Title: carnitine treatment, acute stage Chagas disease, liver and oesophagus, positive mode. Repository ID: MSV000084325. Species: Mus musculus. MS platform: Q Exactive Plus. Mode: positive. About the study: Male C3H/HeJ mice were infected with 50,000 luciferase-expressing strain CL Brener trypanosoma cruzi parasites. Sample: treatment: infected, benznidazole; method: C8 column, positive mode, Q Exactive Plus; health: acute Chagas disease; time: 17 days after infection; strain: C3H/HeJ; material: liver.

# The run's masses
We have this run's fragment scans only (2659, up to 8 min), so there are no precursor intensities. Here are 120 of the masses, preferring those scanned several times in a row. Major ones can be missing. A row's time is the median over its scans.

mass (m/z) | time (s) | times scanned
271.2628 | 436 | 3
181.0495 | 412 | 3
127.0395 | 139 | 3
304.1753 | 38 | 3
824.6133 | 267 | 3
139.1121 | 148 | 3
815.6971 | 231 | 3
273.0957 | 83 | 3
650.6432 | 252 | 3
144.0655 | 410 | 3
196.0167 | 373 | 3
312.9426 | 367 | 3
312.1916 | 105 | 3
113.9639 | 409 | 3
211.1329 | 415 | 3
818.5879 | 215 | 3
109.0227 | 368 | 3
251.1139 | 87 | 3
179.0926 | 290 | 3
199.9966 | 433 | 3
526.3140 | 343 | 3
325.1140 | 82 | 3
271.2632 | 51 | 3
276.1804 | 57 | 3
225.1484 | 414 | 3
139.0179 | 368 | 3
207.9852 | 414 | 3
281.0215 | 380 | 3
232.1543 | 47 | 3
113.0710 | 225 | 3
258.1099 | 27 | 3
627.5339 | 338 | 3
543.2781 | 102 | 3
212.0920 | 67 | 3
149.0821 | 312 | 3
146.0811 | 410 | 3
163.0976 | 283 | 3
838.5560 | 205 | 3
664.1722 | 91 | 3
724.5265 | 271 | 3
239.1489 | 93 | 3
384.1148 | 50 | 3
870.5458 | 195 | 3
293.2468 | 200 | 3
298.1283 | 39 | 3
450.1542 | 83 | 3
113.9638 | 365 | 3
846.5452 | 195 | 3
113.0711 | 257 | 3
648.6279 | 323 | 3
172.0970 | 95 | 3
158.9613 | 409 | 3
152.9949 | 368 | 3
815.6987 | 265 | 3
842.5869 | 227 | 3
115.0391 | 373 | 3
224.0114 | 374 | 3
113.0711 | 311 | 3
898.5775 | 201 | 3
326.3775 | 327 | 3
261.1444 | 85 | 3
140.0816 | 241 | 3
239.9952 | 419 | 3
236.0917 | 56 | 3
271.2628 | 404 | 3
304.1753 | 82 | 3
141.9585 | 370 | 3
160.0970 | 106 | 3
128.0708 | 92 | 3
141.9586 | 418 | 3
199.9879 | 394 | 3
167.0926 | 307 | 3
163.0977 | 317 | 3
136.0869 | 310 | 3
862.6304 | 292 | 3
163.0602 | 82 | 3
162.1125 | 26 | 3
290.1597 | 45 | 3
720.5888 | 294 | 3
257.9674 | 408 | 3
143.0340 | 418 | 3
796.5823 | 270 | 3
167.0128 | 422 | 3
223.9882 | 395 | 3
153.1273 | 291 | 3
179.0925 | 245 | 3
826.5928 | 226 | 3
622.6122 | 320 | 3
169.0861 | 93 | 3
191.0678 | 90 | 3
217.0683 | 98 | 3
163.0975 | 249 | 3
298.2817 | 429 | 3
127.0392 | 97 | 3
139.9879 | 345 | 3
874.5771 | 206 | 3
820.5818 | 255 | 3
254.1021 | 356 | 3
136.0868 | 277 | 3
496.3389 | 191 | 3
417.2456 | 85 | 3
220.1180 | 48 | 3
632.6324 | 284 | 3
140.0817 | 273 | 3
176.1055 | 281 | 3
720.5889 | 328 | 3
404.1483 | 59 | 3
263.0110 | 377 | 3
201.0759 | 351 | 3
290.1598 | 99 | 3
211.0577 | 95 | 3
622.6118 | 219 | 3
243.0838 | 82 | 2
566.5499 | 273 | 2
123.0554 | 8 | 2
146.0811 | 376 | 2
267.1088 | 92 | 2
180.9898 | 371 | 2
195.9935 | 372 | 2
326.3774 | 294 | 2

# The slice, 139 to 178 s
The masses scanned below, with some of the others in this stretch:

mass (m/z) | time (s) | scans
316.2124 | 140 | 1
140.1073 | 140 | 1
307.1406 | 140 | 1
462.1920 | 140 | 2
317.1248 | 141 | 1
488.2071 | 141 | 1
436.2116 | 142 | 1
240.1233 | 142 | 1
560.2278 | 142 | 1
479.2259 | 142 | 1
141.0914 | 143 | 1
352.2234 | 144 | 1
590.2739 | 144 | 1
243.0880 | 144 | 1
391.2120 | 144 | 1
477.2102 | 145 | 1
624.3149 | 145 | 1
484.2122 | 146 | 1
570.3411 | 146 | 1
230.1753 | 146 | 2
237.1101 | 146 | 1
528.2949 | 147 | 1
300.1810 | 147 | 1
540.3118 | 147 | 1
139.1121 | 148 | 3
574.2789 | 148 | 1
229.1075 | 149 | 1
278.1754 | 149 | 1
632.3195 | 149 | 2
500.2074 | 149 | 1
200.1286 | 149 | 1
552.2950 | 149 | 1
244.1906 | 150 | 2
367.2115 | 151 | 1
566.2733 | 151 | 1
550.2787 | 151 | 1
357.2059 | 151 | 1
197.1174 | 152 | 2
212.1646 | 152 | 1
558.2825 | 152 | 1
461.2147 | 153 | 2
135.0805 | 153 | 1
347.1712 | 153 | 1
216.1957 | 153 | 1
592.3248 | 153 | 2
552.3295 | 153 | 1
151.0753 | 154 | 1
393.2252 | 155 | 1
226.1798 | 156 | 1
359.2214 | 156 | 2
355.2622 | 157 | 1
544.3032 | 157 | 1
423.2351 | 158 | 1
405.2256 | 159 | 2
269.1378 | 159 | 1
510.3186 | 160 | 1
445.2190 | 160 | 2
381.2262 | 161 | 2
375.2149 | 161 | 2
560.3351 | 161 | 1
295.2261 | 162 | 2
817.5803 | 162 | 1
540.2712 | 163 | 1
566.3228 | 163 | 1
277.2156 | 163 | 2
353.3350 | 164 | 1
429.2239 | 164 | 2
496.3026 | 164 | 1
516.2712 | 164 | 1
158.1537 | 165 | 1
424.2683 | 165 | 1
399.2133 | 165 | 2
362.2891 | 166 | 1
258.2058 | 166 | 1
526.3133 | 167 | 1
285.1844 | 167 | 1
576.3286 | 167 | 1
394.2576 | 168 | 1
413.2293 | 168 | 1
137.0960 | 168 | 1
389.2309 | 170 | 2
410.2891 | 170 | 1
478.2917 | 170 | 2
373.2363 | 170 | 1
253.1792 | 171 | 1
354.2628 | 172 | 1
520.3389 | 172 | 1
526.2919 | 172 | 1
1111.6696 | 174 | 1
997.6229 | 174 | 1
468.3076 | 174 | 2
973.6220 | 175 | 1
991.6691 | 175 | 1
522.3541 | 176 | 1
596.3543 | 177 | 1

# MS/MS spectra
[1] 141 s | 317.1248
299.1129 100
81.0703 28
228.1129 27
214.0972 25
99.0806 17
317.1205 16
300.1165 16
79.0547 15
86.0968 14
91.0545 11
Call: Ion C15H17N4O4+, likely [M+H]+ of C15H16N4O4; structure open. Confidence 0.82. Class: Pteridines and derivatives. This scan alone may not settle the call.
Peak formulas, by exact mass: 299.1129 C15H15N4O3+ (H2O lost) | 228.1129 C13H14N3O+ (C2H3NO3 lost) | 214.0972 C12H12N3O+ (C3H5NO3 lost) | 99.0806 C6H11O+ | 91.0545 C7H7+ | 86.0968 C5H12N+ | 81.0703 C6H9+ | 79.0547 C6H7+

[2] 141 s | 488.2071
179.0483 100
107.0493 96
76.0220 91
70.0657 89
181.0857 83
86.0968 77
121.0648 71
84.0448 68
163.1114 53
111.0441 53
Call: Fragments with one fitting formula: 86.0968 C5H12N+, 84.0448 C4H6NO+, 70.0657 C4H8N+. No formula scored well. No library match.

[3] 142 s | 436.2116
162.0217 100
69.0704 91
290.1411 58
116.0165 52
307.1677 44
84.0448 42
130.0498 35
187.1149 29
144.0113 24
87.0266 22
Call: Ion C18H34N3O7S+, likely [M+H]+ of C18H33N3O7S; structure open. Confidence 0.96. Class: Carboxylic acids and derivatives.
Peak formulas, by exact mass: 307.1677 C13H27N2O4S+ (C5H7NO3 lost) | 290.1411 C13H24NO4S+ (C5H10N2O3 lost) | 187.1149 C10H19OS+ | 162.0217 C5H8NO3S+ | 144.0113 C5H6NO2S+ | 130.0498 C5H8NO3+ | 116.0165 C4H6NOS+ | 87.0266 C4H7S+ | 84.0448 C4H6NO+ | 69.0704 C5H9+

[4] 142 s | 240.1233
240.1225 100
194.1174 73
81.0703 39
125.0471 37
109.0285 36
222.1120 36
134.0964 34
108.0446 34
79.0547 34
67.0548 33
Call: Tentative composition C12H18NO4+. Confidence 0.80.
Peak formulas, by exact mass: 240.1225 precursor | 222.1120 C12H16NO3+ (H2O lost) | 194.1174 C11H16NO2+ (CH2O2 lost) | 134.0964 C9H12N+ (C3H6O4 lost) | 125.0471 C6H7NO2+• | 109.0285 C6H5O2+ (C6H13NO2 lost) | 108.0446 C6H6NO+ (C6H12O3 lost) | 81.0703 C6H9+ (C6H9NO4 lost) | 79.0547 C6H7+ (C6H11NO4 lost) | 67.0548 C5H7+ (C7H11NO4 lost)

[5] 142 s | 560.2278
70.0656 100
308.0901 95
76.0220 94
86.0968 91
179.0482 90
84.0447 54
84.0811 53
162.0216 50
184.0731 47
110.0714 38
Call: Fragments with one fitting formula: 110.0714 C5H8N3+, 86.0968 C5H12N+, 84.0811 C5H10N+, 84.0447 C4H6NO+, 70.0656 C4H8N+. No formula scored well. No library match.

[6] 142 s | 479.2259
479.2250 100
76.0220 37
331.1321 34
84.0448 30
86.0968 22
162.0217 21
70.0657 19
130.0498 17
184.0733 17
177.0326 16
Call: Fragments with one fitting formula: 130.0498 C5H8NO3+, 86.0968 C5H12N+, 84.0448 C4H6NO+, 70.0657 C4H8N+. No formula scored well. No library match.

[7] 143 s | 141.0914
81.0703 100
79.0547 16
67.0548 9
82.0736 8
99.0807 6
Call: Ion formula C8H13O2+; adduct and structure open. Confidence 1.00.
Peak formulas, by exact mass: 99.0807 C6H11O+ (C2H2O lost) | 81.0703 C6H9+ (C2H4O2 lost) | 79.0547 C6H7+ (C2H6O2 lost) | 67.0548 C5H7+ (C3H6O2 lost)

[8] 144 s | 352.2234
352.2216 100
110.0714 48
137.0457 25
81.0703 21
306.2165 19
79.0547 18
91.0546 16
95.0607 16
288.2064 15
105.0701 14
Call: Fragments with one fitting formula: 110.0714 C5H8N3+, 105.0701 C8H9+, 95.0607 C5H7N2+, 91.0546 C7H7+, 81.0703 C6H9+, 79.0547 C6H7+. No formula scored well. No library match.

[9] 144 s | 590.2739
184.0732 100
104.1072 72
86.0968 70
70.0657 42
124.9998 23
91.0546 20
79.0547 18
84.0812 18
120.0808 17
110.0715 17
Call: Fragments with one fitting formula: 120.0808 C8H10N+, 104.1072 C5H14NO+, 91.0546 C7H7+, 86.0968 C5H12N+, 84.0812 C5H10N+, 79.0547 C6H7+, 70.0657 C4H8N+. No formula scored well. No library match.

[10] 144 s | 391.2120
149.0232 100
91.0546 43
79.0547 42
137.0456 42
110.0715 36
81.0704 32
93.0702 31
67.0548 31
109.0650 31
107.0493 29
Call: Fragments with one fitting formula: 109.0650 C7H9O+, 93.0702 C7H9+, 91.0546 C7H7+, 81.0704 C6H9+, 79.0547 C6H7+, 67.0548 C5H7+. No formula scored well. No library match.

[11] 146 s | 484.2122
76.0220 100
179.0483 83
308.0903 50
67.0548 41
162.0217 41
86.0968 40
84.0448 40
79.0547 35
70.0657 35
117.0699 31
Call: *NC(CCC(=O)NC(CS)C(=O)NCC(=O)O)C(=O)O with * = one 12:3 acyl chain, C22H33N3O7S, [M+H]+ (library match). The chain is known only by its carbons and double bonds.
Peak formulas, by exact mass: 308.0903 C10H18N3O6S+ (C12H16O lost) | 179.0483 C5H11N2O3S+ | 162.0217 C5H8NO3S+ | 117.0699 C9H9+ | 86.0968 C5H12N+ | 84.0448 C4H6NO+ | 79.0547 C6H7+ | 76.0220 C2H6NS+ | 70.0657 C4H8N+ | 67.0548 C5H7+

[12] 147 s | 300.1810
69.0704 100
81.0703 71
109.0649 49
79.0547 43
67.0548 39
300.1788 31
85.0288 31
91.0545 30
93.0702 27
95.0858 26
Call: Ion formula C15H26NO5+; adduct and structure open. Confidence 0.92.
Peak formulas, by exact mass: 300.1788 precursor | 109.0649 C7H9O+ (C8H17NO4 lost) | 95.0858 C7H11+ | 93.0702 C7H9+ | 91.0545 C7H7+ | 85.0288 C4H5O2+ | 81.0703 C6H9+ | 79.0547 C6H7+ | 69.0704 C5H9+ | 67.0548 C5H7+

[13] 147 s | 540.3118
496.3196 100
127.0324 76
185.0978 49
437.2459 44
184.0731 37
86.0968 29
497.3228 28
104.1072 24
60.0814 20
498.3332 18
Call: Fragments with one fitting formula: 104.1072 C5H14NO+, 86.0968 C5H12N+, 60.0814 C3H10N+. No formula scored well. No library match.

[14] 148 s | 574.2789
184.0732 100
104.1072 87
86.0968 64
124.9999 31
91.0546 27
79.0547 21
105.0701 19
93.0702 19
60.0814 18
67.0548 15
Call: Fragments with one fitting formula: 105.0701 C8H9+, 104.1072 C5H14NO+, 93.0702 C7H9+, 91.0546 C7H7+, 86.0968 C5H12N+, 79.0547 C6H7+, 67.0548 C5H7+, 60.0814 C3H10N+. Tentative formulas, best first: C27H45NO10P+, score 0.09. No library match.

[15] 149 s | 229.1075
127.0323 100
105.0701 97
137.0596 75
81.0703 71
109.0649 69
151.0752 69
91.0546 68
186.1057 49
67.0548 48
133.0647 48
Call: Ion C11H17O5+, likely [M+H]+ of C11H16O5; structure open. Confidence 0.91.
Peak formulas, by exact mass: 151.0752 C9H11O2+ (C2H6O3 lost) | 137.0596 C8H9O2+ (C3H8O3 lost) | 133.0647 C9H9O+ | 109.0649 C7H9O+ (C4H8O4 lost) | 105.0701 C8H9+ (C3H8O5 lost) | 91.0546 C7H7+ (C4H10O5 lost) | 81.0703 C6H9+ (C5H8O5 lost) | 67.0548 C5H7+ (C6H10O5 lost)

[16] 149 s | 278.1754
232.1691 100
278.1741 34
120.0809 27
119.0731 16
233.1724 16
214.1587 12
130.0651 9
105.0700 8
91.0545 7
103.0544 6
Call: Ion C16H24NO3+, likely [M+H]+ of C16H23NO3; structure open. Confidence 0.96. Class: Carboxylic acids and derivatives.
Peak formulas, by exact mass: 278.1741 precursor | 232.1691 C15H22NO+ (CH2O2 lost) | 214.1587 C15H20N+ (CH2O2 + H2O lost) | 130.0651 C9H8N+ (C7H16O3 lost) | 120.0809 C8H10N+ (C8H14O3 lost) | 119.0731 C8H9N+• | 105.0700 C8H9+ (C8H15NO3 lost) | 103.0544 C8H7+ (C8H17NO3 lost) | 91.0545 C7H7+ (C9H17NO3 lost)
Chance of each structure for C16H23NO3 [M+H]+: CCCCCC(=O)CNC(Cc1ccccc1)C(=O)O (in silico): 18% | none of these: 82%

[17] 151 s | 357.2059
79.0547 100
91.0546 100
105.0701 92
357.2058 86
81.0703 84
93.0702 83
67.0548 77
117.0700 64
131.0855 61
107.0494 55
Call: Formula only (level 4): ion C22H29O4+; adduct uncertain.
Peak formulas, by exact mass: 357.2058 precursor | 131.0855 C10H11+ | 117.0700 C9H9+ | 107.0494 C7H7O+ | 105.0701 C8H9+ | 93.0702 C7H9+ | 91.0546 C7H7+ | 81.0703 C6H9+ | 79.0547 C6H7+ | 67.0548 C5H7+

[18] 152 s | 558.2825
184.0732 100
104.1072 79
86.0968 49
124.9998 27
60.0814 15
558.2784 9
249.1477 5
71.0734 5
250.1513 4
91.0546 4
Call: Formula C27H44NO9P ([M+H]+), rings plus double bonds: 7. No structure assigned.
Peak formulas, by exact mass: 558.2784 precursor | 249.1477 C15H21O3+ | 184.0732 C5H15NO4P+ | 124.9998 C2H6O4P+ | 104.1072 C5H14NO+ | 91.0546 C7H7+ | 86.0968 C5H12N+ | 60.0814 C3H10N+

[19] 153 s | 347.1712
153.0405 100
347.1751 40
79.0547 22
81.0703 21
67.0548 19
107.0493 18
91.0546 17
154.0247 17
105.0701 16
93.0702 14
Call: Fragments with one fitting formula: 105.0701 C8H9+, 93.0702 C7H9+, 91.0546 C7H7+, 81.0703 C6H9+, 79.0547 C6H7+, 67.0548 C5H7+. Tentative formulas, best first: C17H23N4O4+, score 0.45. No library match.

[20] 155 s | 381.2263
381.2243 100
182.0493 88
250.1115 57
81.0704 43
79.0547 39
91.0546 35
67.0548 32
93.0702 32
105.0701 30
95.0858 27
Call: Fragments with one fitting formula: 105.0701 C8H9+, 95.0858 C7H11+, 93.0702 C7H9+, 91.0546 C7H7+, 81.0704 C6H9+, 79.0547 C6H7+, 67.0548 C5H7+. No formula scored well. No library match.

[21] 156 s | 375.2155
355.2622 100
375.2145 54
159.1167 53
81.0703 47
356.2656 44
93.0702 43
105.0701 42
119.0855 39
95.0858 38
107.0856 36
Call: Tentative composition C20H32NaO5+. Confidence 0.71.
Peak formulas, by exact mass: 375.2145 precursor | 159.1167 C12H15+ | 119.0855 C9H11+ | 107.0856 C8H11+ | 105.0701 C8H9+ | 95.0858 C7H11+ | 93.0702 C7H9+ | 81.0703 C6H9+

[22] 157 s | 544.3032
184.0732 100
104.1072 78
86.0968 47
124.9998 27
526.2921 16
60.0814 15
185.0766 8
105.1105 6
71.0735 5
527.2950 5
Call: Fragments with one fitting formula: 104.1072 C5H14NO+, 86.0968 C5H12N+, 60.0814 C3H10N+. Tentative formulas, best first: C32H43NNaO5+, score 0.21. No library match.

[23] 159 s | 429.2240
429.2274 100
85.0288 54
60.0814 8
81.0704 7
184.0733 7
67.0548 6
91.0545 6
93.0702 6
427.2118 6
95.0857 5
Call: Tentative composition C23H34NaO6+. Confidence 0.69.
Peak formulas, by exact mass: 429.2274 precursor | 95.0857 C7H11+ | 93.0702 C7H9+ | 91.0545 C7H7+ | 85.0288 C4H5O2+ | 81.0704 C6H9+ | 67.0548 C5H7+

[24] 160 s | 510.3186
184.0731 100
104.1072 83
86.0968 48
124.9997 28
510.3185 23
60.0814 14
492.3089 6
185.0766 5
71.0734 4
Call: A weak lead: LPC 16:1;O, C24H48NO8P, [M+H]+. Confidence 0.96.
Peak formulas, by exact mass: 510.3185 precursor | 492.3089 C24H47NO7P+ (H2O lost) | 184.0731 C5H15NO4P+ | 124.9997 C2H6O4P+ | 104.1072 C5H14NO+ | 86.0968 C5H12N+ | 60.0814 C3H10N+

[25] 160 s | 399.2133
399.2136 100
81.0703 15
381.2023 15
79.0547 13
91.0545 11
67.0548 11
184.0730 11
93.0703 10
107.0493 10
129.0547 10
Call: Fragments with one fitting formula: 107.0493 C7H7O+, 93.0703 C7H9+, 91.0545 C7H7+, 81.0703 C6H9+, 79.0547 C6H7+, 67.0548 C5H7+. Tentative formulas, best first: C19H31N2O7+, score 0.21. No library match.

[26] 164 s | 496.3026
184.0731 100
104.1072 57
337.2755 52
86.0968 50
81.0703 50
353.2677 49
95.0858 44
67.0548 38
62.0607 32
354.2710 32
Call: Tentative composition C23H47NO8P+. Confidence 0.57.
Peak formulas, by exact mass: 353.2677 C21H37O4+ | 337.2755 C21H37O3+ | 184.0731 C5H15NO4P+ | 104.1072 C5H14NO+ | 95.0858 C7H11+ | 86.0968 C5H12N+ | 81.0703 C6H9+ | 67.0548 C5H7+ | 62.0607 C2H8NO+

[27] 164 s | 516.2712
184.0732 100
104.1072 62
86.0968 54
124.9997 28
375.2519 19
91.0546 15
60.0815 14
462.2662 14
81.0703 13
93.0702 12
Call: Tentative composition C25H43NO8P+. Confidence 0.74.
Peak formulas, by exact mass: 375.2519 C23H35O4+ (C2H8NO4P lost) | 184.0732 C5H15NO4P+ | 124.9997 C2H6O4P+ | 104.1072 C5H14NO+ | 93.0702 C7H9+ | 91.0546 C7H7+ | 86.0968 C5H12N+ | 81.0703 C6H9+ | 60.0815 C3H10N+

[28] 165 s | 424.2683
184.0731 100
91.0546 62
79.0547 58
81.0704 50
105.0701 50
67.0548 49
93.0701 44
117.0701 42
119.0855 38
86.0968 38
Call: Tentative formulas, best first: C23H38NO6+, score 0.85. If C23H38NO6+: fragment formulas: 119.0855 C9H11+, 117.0701 C9H9+, 105.0701 C8H9+, 93.0701 C7H9+, 91.0546 C7H7+, 81.0704 C6H9+, 79.0547 C6H7+, 67.0548 C5H7+. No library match.

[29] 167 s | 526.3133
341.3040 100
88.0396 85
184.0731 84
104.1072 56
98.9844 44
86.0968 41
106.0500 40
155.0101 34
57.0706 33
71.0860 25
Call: A weak lead: LPS 18:0, C24H48NO9P, [M+H]+. Confidence 0.57.
Peak formulas, by exact mass: 341.3040 C21H41O3+ (C3H8NO6P lost) | 184.0731 C5H15NO4P+ | 155.0101 C3H8O5P+ | 106.0500 C3H8NO3+ | 104.1072 C5H14NO+ | 98.9844 H4O4P+ | 88.0396 C3H6NO2+ | 86.0968 C5H12N+ | 71.0860 C5H11+ | 57.0706 C4H9+

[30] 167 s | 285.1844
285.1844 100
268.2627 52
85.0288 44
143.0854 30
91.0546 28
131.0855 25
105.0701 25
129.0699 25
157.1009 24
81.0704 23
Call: Ion formula C19H25O2+; adduct and structure open. Confidence 1.00.
Peak formulas, by exact mass: 285.1844 precursor | 157.1009 C12H13+ (C7H12O2 lost) | 143.0854 C11H11+ (C8H14O2 lost) | 131.0855 C10H11+ (C9H14O2 lost) | 129.0699 C10H9+ (C9H16O2 lost) | 105.0701 C8H9+ (C11H16O2 lost) | 91.0546 C7H7+ (C12H18O2 lost) | 85.0288 C4H5O2+ | 81.0704 C6H9+

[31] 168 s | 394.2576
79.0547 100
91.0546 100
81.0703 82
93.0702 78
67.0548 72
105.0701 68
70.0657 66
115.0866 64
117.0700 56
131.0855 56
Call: Tentative formulas, best first: C22H36NO5+, score 0.84. If C22H36NO5+: assigned product ions: 131.0855 C10H11+, 117.0700 C9H9+, 105.0701 C8H9+, 93.0702 C7H9+, 91.0546 C7H7+, 81.0703 C6H9+, 79.0547 C6H7+, 70.0657 C4H8N+, 67.0548 C5H7+. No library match.

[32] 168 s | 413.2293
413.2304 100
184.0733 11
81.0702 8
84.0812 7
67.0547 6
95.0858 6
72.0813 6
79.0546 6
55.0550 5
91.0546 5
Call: Fragments with one fitting formula: 95.0858 C7H11+, 91.0546 C7H7+, 84.0812 C5H10N+, 81.0702 C6H9+, 79.0546 C6H7+, 72.0813 C4H10N+, 67.0547 C5H7+, 55.0550 C4H7+. Tentative formulas, best first: C20H33N2O7+, score 0.08. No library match.

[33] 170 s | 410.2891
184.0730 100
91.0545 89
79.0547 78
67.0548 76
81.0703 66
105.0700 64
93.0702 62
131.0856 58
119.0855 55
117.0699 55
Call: Fragments with one fitting formula: 131.0856 C10H11+, 119.0855 C9H11+, 117.0699 C9H9+, 105.0700 C8H9+, 93.0702 C7H9+, 91.0545 C7H7+, 81.0703 C6H9+, 79.0547 C6H7+, 67.0548 C5H7+. No formula scored well. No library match.

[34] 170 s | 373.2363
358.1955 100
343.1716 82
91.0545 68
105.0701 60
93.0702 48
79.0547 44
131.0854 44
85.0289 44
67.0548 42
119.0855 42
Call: Ion C23H33O4+, likely [M+H]+ of C23H32O4; structure open. Confidence 0.82.
Peak formulas, by exact mass: 131.0854 C10H11+ | 119.0855 C9H11+ | 105.0701 C8H9+ | 93.0702 C7H9+ | 91.0545 C7H7+ | 85.0289 C4H5O2+ | 79.0547 C6H7+ | 67.0548 C5H7+

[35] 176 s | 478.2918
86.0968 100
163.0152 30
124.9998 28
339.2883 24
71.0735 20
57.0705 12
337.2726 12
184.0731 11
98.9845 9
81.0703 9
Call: Tentative composition C23H45NO7P+. Confidence 0.77. Class: Glycerophospholipids.
Peak formulas, by exact mass: 339.2883 C21H39O3+ (C2H6NO4P lost) | 337.2726 C21H37O3+ (C2H8NO4P lost) | 184.0731 C5H15NO4P+ | 163.0152 C5H8O4P+ | 124.9998 C2H6O4P+ | 98.9845 H4O4P+ | 86.0968 C5H12N+ | 81.0703 C6H9+ | 57.0705 C4H9+

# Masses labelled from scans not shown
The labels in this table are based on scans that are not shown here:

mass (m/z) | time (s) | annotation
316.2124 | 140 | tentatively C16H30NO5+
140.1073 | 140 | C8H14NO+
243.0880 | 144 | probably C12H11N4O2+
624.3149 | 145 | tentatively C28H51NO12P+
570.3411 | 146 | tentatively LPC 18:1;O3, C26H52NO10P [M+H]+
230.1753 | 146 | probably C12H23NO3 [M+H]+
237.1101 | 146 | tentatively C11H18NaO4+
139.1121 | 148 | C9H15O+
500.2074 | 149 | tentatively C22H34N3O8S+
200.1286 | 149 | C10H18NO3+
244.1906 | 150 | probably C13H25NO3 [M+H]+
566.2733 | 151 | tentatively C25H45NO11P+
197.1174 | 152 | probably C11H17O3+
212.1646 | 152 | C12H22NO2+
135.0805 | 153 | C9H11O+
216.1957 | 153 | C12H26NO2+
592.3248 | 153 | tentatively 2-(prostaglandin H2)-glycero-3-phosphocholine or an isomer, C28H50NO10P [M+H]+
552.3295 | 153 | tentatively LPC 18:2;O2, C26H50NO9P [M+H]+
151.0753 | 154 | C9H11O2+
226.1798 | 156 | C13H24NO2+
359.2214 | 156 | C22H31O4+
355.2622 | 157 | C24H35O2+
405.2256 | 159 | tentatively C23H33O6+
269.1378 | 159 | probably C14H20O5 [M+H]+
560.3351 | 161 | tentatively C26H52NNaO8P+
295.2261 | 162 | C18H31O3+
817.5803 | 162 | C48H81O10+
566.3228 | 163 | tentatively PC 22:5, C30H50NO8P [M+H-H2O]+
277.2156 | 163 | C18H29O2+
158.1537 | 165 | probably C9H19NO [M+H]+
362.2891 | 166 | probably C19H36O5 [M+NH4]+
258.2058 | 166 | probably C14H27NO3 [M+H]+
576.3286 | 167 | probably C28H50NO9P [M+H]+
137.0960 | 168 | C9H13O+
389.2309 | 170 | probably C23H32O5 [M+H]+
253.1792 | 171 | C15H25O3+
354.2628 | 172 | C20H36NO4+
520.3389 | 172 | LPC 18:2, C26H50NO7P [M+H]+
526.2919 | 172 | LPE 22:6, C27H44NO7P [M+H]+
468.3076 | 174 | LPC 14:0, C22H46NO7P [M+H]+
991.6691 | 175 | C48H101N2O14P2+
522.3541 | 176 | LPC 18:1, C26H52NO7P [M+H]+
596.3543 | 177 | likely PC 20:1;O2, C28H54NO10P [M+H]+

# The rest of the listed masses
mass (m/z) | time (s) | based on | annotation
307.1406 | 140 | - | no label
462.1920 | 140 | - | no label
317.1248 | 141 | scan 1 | probably C15H16N4O4 [M+H]+
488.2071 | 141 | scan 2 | no label
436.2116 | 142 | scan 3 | probably C18H33N3O7S [M+H]+
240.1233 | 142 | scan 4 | tentatively C12H18NO4+
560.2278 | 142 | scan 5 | no label
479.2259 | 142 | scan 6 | no label
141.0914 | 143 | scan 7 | C8H13O2+
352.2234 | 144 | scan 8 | no label
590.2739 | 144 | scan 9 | no label
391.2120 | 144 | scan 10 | no label
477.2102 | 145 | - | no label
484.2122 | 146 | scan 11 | probably C22H33N3O7S [M+H]+
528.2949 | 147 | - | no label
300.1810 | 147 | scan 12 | C15H26NO5+
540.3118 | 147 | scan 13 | no label
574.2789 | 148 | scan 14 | no label
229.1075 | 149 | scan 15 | probably C11H16O5 [M+H]+
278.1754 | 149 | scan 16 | probably C16H23NO3 [M+H]+
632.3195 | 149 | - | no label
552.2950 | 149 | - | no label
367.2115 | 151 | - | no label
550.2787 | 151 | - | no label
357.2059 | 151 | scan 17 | C22H29O4+
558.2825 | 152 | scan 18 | probably C27H44NO9P [M+H]+
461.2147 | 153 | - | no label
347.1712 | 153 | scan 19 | no label
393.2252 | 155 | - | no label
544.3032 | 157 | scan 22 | no label
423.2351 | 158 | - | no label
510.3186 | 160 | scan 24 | tentatively LPC 16:1;O, C24H48NO8P [M+H]+
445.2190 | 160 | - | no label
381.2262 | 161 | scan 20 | no label
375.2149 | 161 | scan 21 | tentatively C20H32NaO5+
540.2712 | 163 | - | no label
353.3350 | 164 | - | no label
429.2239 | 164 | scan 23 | tentatively C23H34NaO6+
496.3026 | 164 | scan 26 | tentatively C23H47NO8P+
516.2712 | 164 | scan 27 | tentatively C25H43NO8P+
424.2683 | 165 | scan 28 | no label
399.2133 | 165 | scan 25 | no label
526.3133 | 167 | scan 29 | tentatively LPS 18:0, C24H48NO9P [M+H]+
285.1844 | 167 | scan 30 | C19H25O2+
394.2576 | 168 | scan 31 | no label
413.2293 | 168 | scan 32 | no label
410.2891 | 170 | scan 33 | no label
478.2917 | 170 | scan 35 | tentatively C23H45NO7P+
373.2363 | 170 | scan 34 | probably C23H32O4 [M+H]+
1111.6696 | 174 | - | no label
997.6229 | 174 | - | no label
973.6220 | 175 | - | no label